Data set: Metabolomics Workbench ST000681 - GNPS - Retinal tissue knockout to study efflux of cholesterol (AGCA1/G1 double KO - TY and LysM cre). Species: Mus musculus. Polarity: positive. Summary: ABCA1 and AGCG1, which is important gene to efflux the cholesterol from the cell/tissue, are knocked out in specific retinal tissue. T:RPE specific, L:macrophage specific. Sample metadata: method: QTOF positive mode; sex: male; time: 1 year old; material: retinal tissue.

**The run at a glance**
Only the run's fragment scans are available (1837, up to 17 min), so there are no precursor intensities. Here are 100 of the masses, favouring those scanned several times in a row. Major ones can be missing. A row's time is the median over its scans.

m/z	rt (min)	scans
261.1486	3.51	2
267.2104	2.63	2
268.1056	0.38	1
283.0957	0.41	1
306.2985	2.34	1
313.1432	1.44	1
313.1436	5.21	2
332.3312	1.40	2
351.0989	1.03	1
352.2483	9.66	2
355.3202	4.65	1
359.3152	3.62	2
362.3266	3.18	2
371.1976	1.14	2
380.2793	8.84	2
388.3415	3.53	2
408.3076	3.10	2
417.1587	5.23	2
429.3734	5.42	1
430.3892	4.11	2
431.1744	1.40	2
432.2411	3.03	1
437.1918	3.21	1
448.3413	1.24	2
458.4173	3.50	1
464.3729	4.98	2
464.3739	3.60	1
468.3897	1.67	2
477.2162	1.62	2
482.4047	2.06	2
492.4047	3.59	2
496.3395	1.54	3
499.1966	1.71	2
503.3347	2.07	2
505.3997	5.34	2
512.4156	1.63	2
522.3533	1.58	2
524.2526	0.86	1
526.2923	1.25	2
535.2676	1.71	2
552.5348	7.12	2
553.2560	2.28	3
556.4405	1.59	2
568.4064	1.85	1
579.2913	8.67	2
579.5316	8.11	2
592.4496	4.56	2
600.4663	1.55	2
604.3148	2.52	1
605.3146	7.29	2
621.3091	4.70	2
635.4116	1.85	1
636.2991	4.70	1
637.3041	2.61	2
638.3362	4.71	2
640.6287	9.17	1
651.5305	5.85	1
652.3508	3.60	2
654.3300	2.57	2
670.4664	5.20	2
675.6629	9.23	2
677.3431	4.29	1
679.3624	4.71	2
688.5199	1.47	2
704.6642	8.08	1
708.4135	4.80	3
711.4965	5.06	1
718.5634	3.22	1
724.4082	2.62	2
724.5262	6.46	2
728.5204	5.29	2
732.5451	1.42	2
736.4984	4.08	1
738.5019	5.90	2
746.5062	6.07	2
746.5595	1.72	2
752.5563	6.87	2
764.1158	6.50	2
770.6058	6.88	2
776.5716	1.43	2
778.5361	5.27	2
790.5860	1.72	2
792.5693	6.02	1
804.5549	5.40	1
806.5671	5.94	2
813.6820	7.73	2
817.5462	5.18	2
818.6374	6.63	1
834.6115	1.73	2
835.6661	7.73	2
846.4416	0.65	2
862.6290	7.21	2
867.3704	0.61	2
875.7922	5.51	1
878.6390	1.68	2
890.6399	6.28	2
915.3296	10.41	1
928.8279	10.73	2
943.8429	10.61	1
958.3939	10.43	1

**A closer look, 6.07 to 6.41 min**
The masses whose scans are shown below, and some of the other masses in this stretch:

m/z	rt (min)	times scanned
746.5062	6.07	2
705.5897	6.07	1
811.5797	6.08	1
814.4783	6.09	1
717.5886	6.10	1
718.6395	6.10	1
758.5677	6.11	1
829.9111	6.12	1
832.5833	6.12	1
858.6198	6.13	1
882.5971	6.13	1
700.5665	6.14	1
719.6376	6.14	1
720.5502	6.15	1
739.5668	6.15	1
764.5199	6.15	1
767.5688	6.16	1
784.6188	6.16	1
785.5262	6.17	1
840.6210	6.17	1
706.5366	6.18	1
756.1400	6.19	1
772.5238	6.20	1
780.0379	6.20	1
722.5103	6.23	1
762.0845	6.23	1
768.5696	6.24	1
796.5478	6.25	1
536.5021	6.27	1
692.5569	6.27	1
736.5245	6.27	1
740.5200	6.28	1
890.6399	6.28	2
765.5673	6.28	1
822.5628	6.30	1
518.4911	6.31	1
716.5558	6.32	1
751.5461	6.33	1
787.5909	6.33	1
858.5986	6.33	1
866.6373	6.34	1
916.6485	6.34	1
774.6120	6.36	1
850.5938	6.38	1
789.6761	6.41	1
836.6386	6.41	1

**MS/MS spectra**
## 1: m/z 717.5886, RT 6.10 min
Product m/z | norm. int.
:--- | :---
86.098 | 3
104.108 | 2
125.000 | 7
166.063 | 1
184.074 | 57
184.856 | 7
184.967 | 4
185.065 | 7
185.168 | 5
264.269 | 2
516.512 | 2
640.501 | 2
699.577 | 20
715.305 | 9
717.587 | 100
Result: Fragments are those of a sphingomyelin. Mass fits SM 35:1;O2, C40H81N2O6P, as [M+H]+.
Fragment ions:
  m/z 125.000 C2H6O4P+
  m/z 184.074 C5H15NO4P+
  m/z 699.577 C40H80N2O5P+
  m/z 717.587 C40H82N2O6P+ precursor

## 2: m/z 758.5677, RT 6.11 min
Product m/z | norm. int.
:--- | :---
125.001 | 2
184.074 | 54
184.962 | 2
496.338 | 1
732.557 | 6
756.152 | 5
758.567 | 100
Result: PC 34:2, C42H80NO8P, [M+H]+; phosphatidylcholine by its class-specific fragments.
Fragment ions:
  m/z 125.001 C2H6O4P+
  m/z 184.074 C5H15NO4P+
  m/z 732.557 C40H79NO8P+
  m/z 758.567 C42H81NO8P+ precursor

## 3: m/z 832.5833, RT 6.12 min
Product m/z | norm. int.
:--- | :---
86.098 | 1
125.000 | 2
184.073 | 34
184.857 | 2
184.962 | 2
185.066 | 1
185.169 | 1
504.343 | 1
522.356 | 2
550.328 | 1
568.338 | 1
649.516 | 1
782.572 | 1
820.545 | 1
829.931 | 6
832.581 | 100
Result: Lipid: PC 40:7 (C48H82NO8P, [M+H]+).
Fragment ions:
  m/z 125.000 C2H6O4P+
  m/z 184.073 C5H15NO4P+
  m/z 832.581 C48H83NO8P+ precursor

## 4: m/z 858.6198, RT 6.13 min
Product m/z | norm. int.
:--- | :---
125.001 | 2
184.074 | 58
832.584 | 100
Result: Best ion formula, uncertain: C47H89NO10P+. Much of the strong signal is not assigned to this ion.

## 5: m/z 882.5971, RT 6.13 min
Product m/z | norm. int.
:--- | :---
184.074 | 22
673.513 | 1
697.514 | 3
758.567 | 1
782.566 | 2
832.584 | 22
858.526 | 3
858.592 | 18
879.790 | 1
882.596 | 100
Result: phosphatidylcholine; PC 44:10; C52H84NO8P; [M+H]+.
Fragment ions:
  m/z 184.074 C5H15NO4P+
  m/z 697.514 C40H74O7P+
  m/z 832.584 C48H83NO8P+
  m/z 882.596 C52H85NO8P+ precursor

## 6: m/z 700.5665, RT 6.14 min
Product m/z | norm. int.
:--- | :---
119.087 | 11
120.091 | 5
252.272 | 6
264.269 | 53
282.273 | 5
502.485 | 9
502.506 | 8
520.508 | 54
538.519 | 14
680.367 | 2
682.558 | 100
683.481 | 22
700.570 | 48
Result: Fragments are those of a hexosylceramide. Mass fits HexCer 18:1;O2/16:0, C40H77NO8, as [M+H]+.
Fragment ions:
  m/z 119.087 C9H11+
  m/z 264.269 C18H34N+
  m/z 502.485 C30H64NO4+
  m/z 520.508 C34H66NO2+
  m/z 538.519 C34H68NO3+
  m/z 700.570 C40H78NO8+ precursor

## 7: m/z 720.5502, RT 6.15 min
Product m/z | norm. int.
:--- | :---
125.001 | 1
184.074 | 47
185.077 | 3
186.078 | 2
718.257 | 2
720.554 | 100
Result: phosphatidylcholine; PC 31:0; C39H78NO8P; [M+H]+.
Fragment ions:
  m/z 184.074 C5H15NO4P+
  m/z 720.554 C39H79NO8P+ precursor

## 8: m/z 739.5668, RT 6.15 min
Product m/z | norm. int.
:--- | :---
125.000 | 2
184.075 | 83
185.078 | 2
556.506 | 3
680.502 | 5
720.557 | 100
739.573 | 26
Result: Appears at about the same time as scan 1, and together they fit one molecule, C40H81N2O6P, as [M+H]+ there and [M+Na]+ here. A weak lead: SM 35:1;O2, C40H81N2O6P, [M+Na]+. Confidence 0.66.
Fragment ions:
  m/z 680.502 C37H72NNaO6P+
  m/z 739.573 C40H81N2NaO6P+ precursor

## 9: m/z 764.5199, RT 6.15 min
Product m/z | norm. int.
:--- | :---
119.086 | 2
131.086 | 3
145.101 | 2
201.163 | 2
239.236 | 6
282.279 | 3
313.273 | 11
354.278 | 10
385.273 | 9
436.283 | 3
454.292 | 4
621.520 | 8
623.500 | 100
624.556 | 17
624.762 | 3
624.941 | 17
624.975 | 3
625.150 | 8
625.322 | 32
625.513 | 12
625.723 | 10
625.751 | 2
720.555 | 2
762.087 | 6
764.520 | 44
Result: Elutes with scan 7, and together they fit one molecule, C39H78NO8P, as [M+H]+ there and [M+2Na-H]+ here. Without that clue: [M+H]+ of PE 38:6, C43H74NO8P (rule-based lipid annotation).
Fragment ions:
  m/z 239.236 C16H31O+
  m/z 313.273 C19H37O3+
  m/z 454.292 C21H45NO7P+
  m/z 764.520 C43H75NO8P+ precursor

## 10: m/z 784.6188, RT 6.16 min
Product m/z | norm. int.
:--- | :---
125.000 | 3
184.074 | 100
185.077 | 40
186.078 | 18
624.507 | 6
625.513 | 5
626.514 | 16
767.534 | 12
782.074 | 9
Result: The ion is best explained as C45H87NO7P+.
Fragment ions:
  m/z 184.074 C5H15NO4P+
  m/z 626.514 C33H73NO7P+

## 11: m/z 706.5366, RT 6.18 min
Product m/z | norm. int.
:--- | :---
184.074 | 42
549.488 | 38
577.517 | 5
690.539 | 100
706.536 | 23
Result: Best ion formula, uncertain: C38H77NO8P+.

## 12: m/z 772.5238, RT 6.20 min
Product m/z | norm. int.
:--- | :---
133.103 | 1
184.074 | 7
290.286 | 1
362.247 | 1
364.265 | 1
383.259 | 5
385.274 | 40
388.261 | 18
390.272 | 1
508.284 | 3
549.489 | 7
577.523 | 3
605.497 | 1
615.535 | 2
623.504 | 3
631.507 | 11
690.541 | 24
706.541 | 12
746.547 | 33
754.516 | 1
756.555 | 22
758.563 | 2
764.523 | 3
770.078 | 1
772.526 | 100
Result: Ion formula C45H75NO7P+; adduct and structure open.

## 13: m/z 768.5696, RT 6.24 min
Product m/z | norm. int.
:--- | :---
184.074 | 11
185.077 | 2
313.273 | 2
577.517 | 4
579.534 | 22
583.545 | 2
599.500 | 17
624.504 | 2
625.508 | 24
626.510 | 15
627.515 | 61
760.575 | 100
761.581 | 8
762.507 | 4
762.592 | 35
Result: Best ion formula, uncertain: C40H83NO10P+. A better scan would help confirm this. Confidence 0.68.
Fragment ions:
  m/z 184.074 C5H15NO4P+
  m/z 577.517 C37H69O4+
  m/z 579.534 C37H71O4+
  m/z 599.500 C39H67O4+
  m/z 625.508 C37H69O7+
  m/z 626.510 C33H73NO7P+
  m/z 627.515 C37H72O5P+

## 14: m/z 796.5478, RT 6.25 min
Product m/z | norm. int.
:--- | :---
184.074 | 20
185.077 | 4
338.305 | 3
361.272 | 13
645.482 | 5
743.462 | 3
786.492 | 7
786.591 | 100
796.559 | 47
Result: Best ion formula, uncertain: C44H79NO9P+. Much of the strong signal is not assigned to this ion.

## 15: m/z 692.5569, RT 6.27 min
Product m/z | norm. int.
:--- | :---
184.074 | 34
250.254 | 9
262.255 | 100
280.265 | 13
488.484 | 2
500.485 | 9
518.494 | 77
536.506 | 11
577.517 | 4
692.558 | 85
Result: Likely inorganic or metal-containing ion. A better scan would help confirm this. Confidence 0.72.

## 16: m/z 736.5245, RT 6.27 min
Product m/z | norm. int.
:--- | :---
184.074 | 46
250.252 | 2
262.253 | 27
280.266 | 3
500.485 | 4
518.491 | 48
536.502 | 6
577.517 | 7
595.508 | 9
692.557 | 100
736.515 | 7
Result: Best ion formula, uncertain: C42H75NO7P+. Confidence 0.77.
Fragment ions:
  m/z 184.074 C5H15NO4P+
  m/z 262.253 C18H32N+
  m/z 518.491 C34H64NO2+
  m/z 536.502 C34H66NO3+
  m/z 577.517 C37H69O4+

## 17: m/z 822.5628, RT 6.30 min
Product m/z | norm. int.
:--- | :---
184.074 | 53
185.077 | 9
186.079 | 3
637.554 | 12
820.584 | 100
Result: Best ion formula, uncertain: C46H81NO9P+.

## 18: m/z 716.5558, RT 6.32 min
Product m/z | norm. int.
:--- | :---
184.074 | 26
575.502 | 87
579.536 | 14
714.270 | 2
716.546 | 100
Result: Formula candidates: C40H79NO7P+, score 0.58. The first would be C40H78NO7P as [M+H]+. Assuming C40H79NO7P+: fragments: 579.536 C37H71O4+, 575.502 C37H67O4+, 184.074 C5H15NO4P+. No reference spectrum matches.

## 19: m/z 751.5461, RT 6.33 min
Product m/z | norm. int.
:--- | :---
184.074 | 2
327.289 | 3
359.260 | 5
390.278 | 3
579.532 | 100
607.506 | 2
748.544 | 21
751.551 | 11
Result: Best ion formula, uncertain: C40H80O10P+.
Fragment ions:
  m/z 359.260 C23H35O3+
  m/z 579.532 C37H71O4+
  m/z 751.551 C40H80O10P+ precursor

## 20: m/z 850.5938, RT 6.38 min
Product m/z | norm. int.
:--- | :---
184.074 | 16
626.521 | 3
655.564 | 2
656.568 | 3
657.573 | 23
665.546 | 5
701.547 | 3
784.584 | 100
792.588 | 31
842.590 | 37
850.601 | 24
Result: A weak lead: PC 40:6;O, C48H84NO9P, [M+H]+. Confidence 0.56.
Fragment ions:
  m/z 184.074 C5H15NO4P+
  m/z 784.584 C44H83NO8P+
  m/z 792.588 C46H83NO7P+
  m/z 850.601 C48H85NO9P+ precursor

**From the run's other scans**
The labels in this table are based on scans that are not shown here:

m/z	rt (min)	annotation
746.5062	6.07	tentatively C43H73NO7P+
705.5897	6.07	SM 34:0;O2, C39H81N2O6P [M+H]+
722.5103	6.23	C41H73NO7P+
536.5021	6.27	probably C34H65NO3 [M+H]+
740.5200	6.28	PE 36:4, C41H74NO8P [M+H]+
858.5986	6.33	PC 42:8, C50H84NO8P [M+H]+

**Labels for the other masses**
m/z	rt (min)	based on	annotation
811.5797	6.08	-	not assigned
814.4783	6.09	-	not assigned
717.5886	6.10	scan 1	SM 35:1;O2, C40H81N2O6P [M+H]+
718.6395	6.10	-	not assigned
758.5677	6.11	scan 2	PC 34:2, C42H80NO8P [M+H]+
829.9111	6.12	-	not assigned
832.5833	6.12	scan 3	PC 40:7, C48H82NO8P [M+H]+
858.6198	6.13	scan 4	tentatively C47H89NO10P+ (the spectrum may be mixed)
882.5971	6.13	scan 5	PC 44:10, C52H84NO8P [M+H]+
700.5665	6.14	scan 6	HexCer 18:1;O2/16:0, C40H77NO8 [M+H]+
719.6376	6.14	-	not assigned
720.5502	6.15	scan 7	PC 31:0, C39H78NO8P [M+H]+
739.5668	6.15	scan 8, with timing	probably [M+Na]+ of the molecule that gives 717.5886 (SM 35:1;O2)
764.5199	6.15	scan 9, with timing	PE 38:6, C43H74NO8P [M+H]+, though it may just be [M+2Na-H]+ of the molecule that gives 720.5502 (PC 31:0)
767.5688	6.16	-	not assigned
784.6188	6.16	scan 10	C45H87NO7P+
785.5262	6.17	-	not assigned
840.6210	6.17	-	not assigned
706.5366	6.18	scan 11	tentatively C38H77NO8P+
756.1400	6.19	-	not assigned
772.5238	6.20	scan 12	probably C45H75NO7P+
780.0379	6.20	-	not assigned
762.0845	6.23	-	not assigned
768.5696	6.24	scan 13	tentatively C40H83NO10P+
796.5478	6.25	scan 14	tentatively C44H79NO9P+ (the spectrum may be mixed)
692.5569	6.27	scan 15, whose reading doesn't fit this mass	not assigned
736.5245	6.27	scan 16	tentatively C42H75NO7P+
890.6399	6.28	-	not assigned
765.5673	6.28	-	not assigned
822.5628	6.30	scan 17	tentatively C46H81NO9P+
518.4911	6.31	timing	probably [M+H-H2O]+ of the molecule that gives 536.5021 (C34H65NO3)
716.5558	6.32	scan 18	not assigned
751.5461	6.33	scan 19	tentatively C40H80O10P+
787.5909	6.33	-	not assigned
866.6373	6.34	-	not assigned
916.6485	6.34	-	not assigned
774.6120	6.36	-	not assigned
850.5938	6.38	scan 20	tentatively PC 40:6;O, C48H84NO9P [M+H]+
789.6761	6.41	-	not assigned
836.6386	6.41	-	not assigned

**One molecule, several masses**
- At 6.10 min, 2 masses probably come from one molecule, SM 35:1;O2 (C40H81N2O6P): 717.5886 [M+H]+ and 739.5668 [M+Na]+.
- At 6.27 min, 2 masses probably come from one molecule, C34H65NO3: 536.5021 [M+H]+ and 518.4911 [M+H-H2O]+.